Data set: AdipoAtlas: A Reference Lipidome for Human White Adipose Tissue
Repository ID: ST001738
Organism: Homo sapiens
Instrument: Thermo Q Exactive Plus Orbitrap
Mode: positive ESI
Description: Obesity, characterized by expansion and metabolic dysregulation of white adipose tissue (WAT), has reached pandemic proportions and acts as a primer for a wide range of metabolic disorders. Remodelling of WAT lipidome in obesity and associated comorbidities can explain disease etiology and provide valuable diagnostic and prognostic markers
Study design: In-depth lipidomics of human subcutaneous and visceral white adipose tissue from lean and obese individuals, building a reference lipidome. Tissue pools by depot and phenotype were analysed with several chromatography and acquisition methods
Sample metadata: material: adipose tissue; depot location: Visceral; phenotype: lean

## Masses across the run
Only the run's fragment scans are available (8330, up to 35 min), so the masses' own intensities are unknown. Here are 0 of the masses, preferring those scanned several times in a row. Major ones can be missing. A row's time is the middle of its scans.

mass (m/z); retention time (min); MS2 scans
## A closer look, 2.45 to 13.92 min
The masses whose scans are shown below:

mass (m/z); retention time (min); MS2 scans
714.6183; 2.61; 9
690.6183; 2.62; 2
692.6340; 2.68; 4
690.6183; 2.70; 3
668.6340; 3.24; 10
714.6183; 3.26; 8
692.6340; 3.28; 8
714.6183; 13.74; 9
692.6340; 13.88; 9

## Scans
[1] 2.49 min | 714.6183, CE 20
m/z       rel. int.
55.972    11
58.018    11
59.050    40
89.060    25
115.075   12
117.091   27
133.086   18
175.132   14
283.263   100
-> Tentative composition C47H81NNaO2+. Another ion of the same compound would help confirm this. Confidence 0.64.
Peaks: m/z 59.050 C3H7O+; m/z 115.075 C6H11O2+; m/z 117.091 C6H13O2+; m/z 283.263 C18H35O2+

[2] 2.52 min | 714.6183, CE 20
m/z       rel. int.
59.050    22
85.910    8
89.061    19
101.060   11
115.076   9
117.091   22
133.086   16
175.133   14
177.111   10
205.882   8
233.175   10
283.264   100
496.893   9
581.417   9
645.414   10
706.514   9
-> Tentative composition C47H81NNaO2+. Another ion of the same compound would help confirm this. Confidence 0.67.
Peaks: m/z 59.050 C3H7O+; m/z 101.060 C5H9O2+; m/z 115.076 C6H11O2+; m/z 117.091 C6H13O2+; m/z 283.264 C18H35O2+

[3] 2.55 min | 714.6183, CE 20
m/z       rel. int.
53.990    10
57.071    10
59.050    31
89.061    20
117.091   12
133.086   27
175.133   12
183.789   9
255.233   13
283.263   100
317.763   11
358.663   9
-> Tentative composition C47H81NNaO2+. Another ion of the same compound would help confirm this. Confidence 0.67.
Peaks: m/z 57.071 C4H9+; m/z 59.050 C3H7O+; m/z 117.091 C6H13O2+; m/z 255.233 C16H31O2+; m/z 283.263 C18H35O2+

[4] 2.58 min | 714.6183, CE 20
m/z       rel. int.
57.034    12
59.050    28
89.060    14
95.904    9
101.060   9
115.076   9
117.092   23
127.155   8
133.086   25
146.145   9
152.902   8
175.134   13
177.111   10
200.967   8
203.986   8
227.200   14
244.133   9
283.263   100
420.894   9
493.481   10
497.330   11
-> Tentative composition C47H81NNaO2+. Another ion of the same compound would help confirm this. Confidence 0.61.
Peaks: m/z 57.034 C3H5O+; m/z 59.050 C3H7O+; m/z 101.060 C5H9O2+; m/z 115.076 C6H11O2+; m/z 117.092 C6H13O2+; m/z 227.200 C14H27O2+; m/z 244.133 C15H18NO2+; m/z 283.263 C18H35O2+; m/z 493.481 C36H61+

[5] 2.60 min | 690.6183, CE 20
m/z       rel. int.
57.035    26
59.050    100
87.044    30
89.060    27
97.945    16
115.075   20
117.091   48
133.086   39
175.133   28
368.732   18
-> Tentative composition C47H80NO2+. Confidence 0.60.
Peaks: m/z 57.035 C3H5O+; m/z 59.050 C3H7O+; m/z 87.044 C4H7O2+; m/z 115.075 C6H11O2+; m/z 117.091 C6H13O2+
Chance of each structure for C47H76O2 [M+NH4]+: CCC=CCC=CCC=CCC=CCCCCCC(=O)OC1CCC2(C)C(=CCC3C2CCC2(C)C(C(C)CCC(C)C(C)C)CCC32)C1, p=0.18; SE 29:1/18:4, CCC=CCC=CCC=CCC=CCCCCC(=O)OC1CCC2(C)C(=CCC3C2CCC2(C)C(C(C)CCC(CC)C(C)C)CCC32)C1, p=0.08; other, p=0.74

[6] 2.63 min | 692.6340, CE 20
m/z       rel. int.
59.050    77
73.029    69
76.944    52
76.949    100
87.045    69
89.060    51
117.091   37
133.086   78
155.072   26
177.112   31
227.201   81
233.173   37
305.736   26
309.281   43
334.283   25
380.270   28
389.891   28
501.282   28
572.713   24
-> Tentative composition C47H82NO2+. Confidence 0.60.
Peaks: m/z 59.050 C3H7O+; m/z 73.029 C3H5O2+; m/z 87.045 C4H7O2+; m/z 117.091 C6H13O2+; m/z 227.201 C14H27O2+; m/z 309.281 C20H37O2+

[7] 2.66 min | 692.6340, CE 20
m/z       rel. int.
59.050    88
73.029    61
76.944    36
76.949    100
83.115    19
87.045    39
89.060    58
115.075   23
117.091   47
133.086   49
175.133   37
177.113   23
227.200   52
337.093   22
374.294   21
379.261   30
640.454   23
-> Tentative composition C47H82NO2+. Confidence 0.60.
Peaks: m/z 59.050 C3H7O+; m/z 73.029 C3H5O2+; m/z 87.045 C4H7O2+; m/z 115.075 C6H11O2+; m/z 117.091 C6H13O2+; m/z 227.200 C14H27O2+; m/z 379.261 C26H35O2+
Chance of each structure for C47H78O2 [M+NH4]+: CCCCCC=CCC=CCC=CCC=CCCCC(=O)OC1CCC2(C)C(CCC3C2CCC2(C)C(C(C)CCCC(C)C)CCC32)C1, p=0.13; CCCCCC=CCC=CCC=CCCCCC(=O)OC1CCC2(C)C(=CCC3C2CCC2(C)C(C(C)CCC(CC)C(C)C)CCC32)C1, p=0.05; other, p=0.82

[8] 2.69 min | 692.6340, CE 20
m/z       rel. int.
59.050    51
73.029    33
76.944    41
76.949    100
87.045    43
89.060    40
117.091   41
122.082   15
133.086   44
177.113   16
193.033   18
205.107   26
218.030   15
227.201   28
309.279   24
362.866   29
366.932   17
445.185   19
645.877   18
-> Tentative composition C47H82NO2+.

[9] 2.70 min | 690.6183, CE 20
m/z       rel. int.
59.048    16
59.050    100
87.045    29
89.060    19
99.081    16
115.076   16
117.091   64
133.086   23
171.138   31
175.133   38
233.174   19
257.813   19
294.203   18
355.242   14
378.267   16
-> Tentative composition C47H80NO2+. Confidence 0.60.
Peaks: m/z 59.048 C3H7O+; m/z 59.050 C3H7O+; m/z 87.045 C4H7O2+; m/z 99.081 C6H11O+; m/z 115.076 C6H11O2+; m/z 117.091 C6H13O2+; m/z 171.138 C10H19O2+; m/z 355.242 C27H31+
Chance of each structure for C47H76O2 [M+NH4]+: CCC=CCC=CCC=CCC=CCCCCCC(=O)OC1CCC2(C)C(=CCC3C2CCC2(C)C(C(C)CCC(C)C(C)C)CCC32)C1, p=0.18; SE 29:1/18:4, CCC=CCC=CCC=CCC=CCCCCC(=O)OC1CCC2(C)C(=CCC3C2CCC2(C)C(C(C)CCC(CC)C(C)C)CCC32)C1, p=0.08; other, p=0.74

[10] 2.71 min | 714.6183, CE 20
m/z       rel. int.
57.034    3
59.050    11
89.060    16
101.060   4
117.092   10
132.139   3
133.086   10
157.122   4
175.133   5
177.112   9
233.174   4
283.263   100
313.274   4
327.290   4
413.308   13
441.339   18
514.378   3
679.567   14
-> Tentative composition C47H81NNaO2+. Another ion of the same compound would help confirm this. Confidence 0.55.
Peaks: m/z 59.050 C3H7O+; m/z 101.060 C5H9O2+; m/z 117.092 C6H13O2+; m/z 283.263 C18H35O2+

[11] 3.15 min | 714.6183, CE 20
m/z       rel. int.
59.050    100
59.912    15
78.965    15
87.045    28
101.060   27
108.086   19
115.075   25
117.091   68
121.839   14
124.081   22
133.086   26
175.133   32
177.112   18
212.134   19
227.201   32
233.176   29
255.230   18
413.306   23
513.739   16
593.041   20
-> Tentative composition C47H81NNaO2+. Another ion of the same compound would help confirm this. Confidence 0.63.
Peaks: m/z 59.050 C3H7O+; m/z 87.045 C4H7O2+; m/z 101.060 C5H9O2+; m/z 115.075 C6H11O2+; m/z 117.091 C6H13O2+; m/z 227.201 C14H27O2+; m/z 255.230 C16H31O2+

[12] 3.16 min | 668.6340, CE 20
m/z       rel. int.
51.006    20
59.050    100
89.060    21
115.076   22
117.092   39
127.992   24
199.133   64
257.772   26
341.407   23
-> Tentative composition C45H82NO2+. Confidence 0.58.
Peaks: m/z 59.050 C3H7O+; m/z 115.076 C6H11O2+; m/z 117.092 C6H13O2+

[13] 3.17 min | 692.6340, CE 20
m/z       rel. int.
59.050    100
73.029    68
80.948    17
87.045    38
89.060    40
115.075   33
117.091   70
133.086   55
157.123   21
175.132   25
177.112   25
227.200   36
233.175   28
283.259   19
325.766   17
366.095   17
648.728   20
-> Tentative composition C47H82NO2+. Confidence 0.56.
Peaks: m/z 59.050 C3H7O+; m/z 73.029 C3H5O2+; m/z 87.045 C4H7O2+; m/z 115.075 C6H11O2+; m/z 117.091 C6H13O2+; m/z 227.200 C14H27O2+
Chance of each structure for C47H78O2 [M+NH4]+: CCCCCC=CCC=CCC=CCCCCC(=O)OC1CCC2(C)C(=CCC3C2CCC2(C)C(C(C)CCC(CC)C(C)C)CCC32)C1, p=0.06; CCCCCC=CCC=CCC=CCC=CCCCC(=O)OC1CCC2(C)C(CCC3C2CCC2(C)C(C(C)CCCC(C)C)CCC32)C1, p=0.05; other, p=0.89

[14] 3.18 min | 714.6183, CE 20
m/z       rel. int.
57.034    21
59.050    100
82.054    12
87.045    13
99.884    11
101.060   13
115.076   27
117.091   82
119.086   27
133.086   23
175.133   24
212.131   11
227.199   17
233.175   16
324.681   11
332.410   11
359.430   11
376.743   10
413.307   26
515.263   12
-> Tentative composition C47H81NNaO2+. Another ion of the same compound would help confirm this. Confidence 0.51.
Peaks: m/z 57.034 C3H5O+; m/z 59.050 C3H7O+; m/z 87.045 C4H7O2+; m/z 101.060 C5H9O2+; m/z 115.076 C6H11O2+; m/z 117.091 C6H13O2+; m/z 119.086 C9H11+; m/z 227.199 C14H27O2+

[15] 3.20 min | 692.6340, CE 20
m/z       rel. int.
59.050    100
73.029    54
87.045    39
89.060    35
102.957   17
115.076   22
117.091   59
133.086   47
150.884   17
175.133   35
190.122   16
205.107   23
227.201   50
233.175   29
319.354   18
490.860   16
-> Tentative composition C47H82NO2+. Confidence 0.56.
Peaks: m/z 59.050 C3H7O+; m/z 73.029 C3H5O2+; m/z 87.045 C4H7O2+; m/z 115.076 C6H11O2+; m/z 117.091 C6H13O2+; m/z 190.122 C12H16NO+; m/z 227.201 C14H27O2+
Chance of each structure for C47H78O2 [M+NH4]+: CCCCCC=CCC=CCC=CCCCCC(=O)OC1CCC2(C)C(=CCC3C2CCC2(C)C(C(C)CCC(CC)C(C)C)CCC32)C1, p=0.06; CCCCCC=CCC=CCC=CCC=CCCCC(=O)OC1CCC2(C)C(CCC3C2CCC2(C)C(C(C)CCCC(C)C)CCC32)C1, p=0.05; other, p=0.89

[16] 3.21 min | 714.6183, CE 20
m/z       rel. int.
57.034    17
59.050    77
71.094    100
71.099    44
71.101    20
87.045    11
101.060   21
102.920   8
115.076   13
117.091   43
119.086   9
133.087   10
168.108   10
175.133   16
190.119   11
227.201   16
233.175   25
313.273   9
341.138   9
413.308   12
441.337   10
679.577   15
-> Tentative composition C47H81NNaO2+. Another ion of the same compound would help confirm this. Confidence 0.60.
Peaks: m/z 57.034 C3H5O+; m/z 59.050 C3H7O+; m/z 87.045 C4H7O2+; m/z 101.060 C5H9O2+; m/z 115.076 C6H11O2+; m/z 117.091 C6H13O2+; m/z 119.086 C9H11+; m/z 190.119 C10H17NNaO+; m/z 227.201 C14H27O2+

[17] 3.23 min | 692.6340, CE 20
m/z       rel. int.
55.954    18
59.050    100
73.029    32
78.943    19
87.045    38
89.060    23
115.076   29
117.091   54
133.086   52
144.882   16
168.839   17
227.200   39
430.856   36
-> Tentative composition C47H82NO2+. This scan alone may not settle the call. Confidence 0.67.
Peaks: m/z 59.050 C3H7O+; m/z 73.029 C3H5O2+; m/z 87.045 C4H7O2+; m/z 115.076 C6H11O2+; m/z 117.091 C6H13O2+; m/z 227.200 C14H27O2+

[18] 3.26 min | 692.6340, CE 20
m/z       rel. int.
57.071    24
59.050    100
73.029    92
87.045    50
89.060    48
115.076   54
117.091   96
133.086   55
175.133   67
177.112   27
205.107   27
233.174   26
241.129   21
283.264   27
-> Tentative composition C47H82NO2+. Confidence 0.56.
Peaks: m/z 57.071 C4H9+; m/z 59.050 C3H7O+; m/z 73.029 C3H5O2+; m/z 87.045 C4H7O2+; m/z 115.076 C6H11O2+; m/z 117.091 C6H13O2+; m/z 283.264 C18H35O2+
Chance of each structure for C47H78O2 [M+NH4]+: CCCCCC=CCC=CCC=CCCCCC(=O)OC1CCC2(C)C(=CCC3C2CCC2(C)C(C(C)CCC(CC)C(C)C)CCC32)C1, p=0.06; CCCCCC=CCC=CCC=CCC=CCCCC(=O)OC1CCC2(C)C(CCC3C2CCC2(C)C(C(C)CCCC(C)C)CCC32)C1, p=0.05; other, p=0.89

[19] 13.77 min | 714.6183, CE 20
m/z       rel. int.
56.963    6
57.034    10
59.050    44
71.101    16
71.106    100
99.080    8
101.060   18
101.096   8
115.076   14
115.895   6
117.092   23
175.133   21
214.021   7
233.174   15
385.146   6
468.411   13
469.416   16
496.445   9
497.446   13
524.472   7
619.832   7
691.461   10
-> Tentative composition C47H81NNaO2+. Another ion of the same compound would help confirm this. Much of the strong signal is not assigned to this ion.

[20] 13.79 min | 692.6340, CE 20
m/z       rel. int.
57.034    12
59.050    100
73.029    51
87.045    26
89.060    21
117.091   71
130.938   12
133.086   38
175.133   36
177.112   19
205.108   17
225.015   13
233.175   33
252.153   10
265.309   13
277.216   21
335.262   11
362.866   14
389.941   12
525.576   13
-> Tentative composition C47H82NO2+. Confidence 0.56.
Peaks: m/z 57.034 C3H5O+; m/z 59.050 C3H7O+; m/z 73.029 C3H5O2+; m/z 87.045 C4H7O2+; m/z 117.091 C6H13O2+; m/z 277.216 C18H29O2+
Chance of each structure for C47H78O2 [M+NH4]+: CCCCCC=CCC=CCC=CCCCCC(=O)OC1CCC2(C)C(=CCC3C2CCC2(C)C(C(C)CCC(CC)C(C)C)CCC32)C1, p=0.06; CCCCCC=CCC=CCC=CCC=CCCCC(=O)OC1CCC2(C)C(CCC3C2CCC2(C)C(C(C)CCCC(C)C)CCC32)C1, p=0.05; other, p=0.89

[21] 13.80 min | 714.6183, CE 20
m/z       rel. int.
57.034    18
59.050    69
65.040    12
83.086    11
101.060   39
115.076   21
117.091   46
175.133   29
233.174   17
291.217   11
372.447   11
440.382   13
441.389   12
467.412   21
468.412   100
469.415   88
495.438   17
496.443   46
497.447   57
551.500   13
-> Tentative composition C47H81NNaO2+. Another ion of the same compound would help confirm this. Much of the strong signal is not assigned to this ion.

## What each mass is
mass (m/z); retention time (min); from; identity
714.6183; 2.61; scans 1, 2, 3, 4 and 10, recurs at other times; tentatively C47H81NNaO2+ (perhaps background, or a peak's tail)
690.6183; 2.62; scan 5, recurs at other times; tentatively C47H80NO2+ (perhaps background, or a peak's tail)
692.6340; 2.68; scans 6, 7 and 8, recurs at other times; tentatively C47H82NO2+ (perhaps background, or a peak's tail)
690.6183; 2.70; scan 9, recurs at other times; tentatively C47H80NO2+ (perhaps background, or a peak's tail)
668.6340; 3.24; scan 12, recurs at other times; tentatively C45H82NO2+ (perhaps background, or a peak's tail)
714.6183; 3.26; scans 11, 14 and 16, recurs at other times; tentatively C47H81NNaO2+ (perhaps background, or a peak's tail)
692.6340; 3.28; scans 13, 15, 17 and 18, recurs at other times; tentatively C47H82NO2+ (perhaps background, or a peak's tail)
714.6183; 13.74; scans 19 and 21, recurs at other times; tentatively C47H81NNaO2+ (the spectrum may be mixed) (perhaps background, or a peak's tail)
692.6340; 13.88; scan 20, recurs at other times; tentatively C47H82NO2+ (perhaps background, or a peak's tail)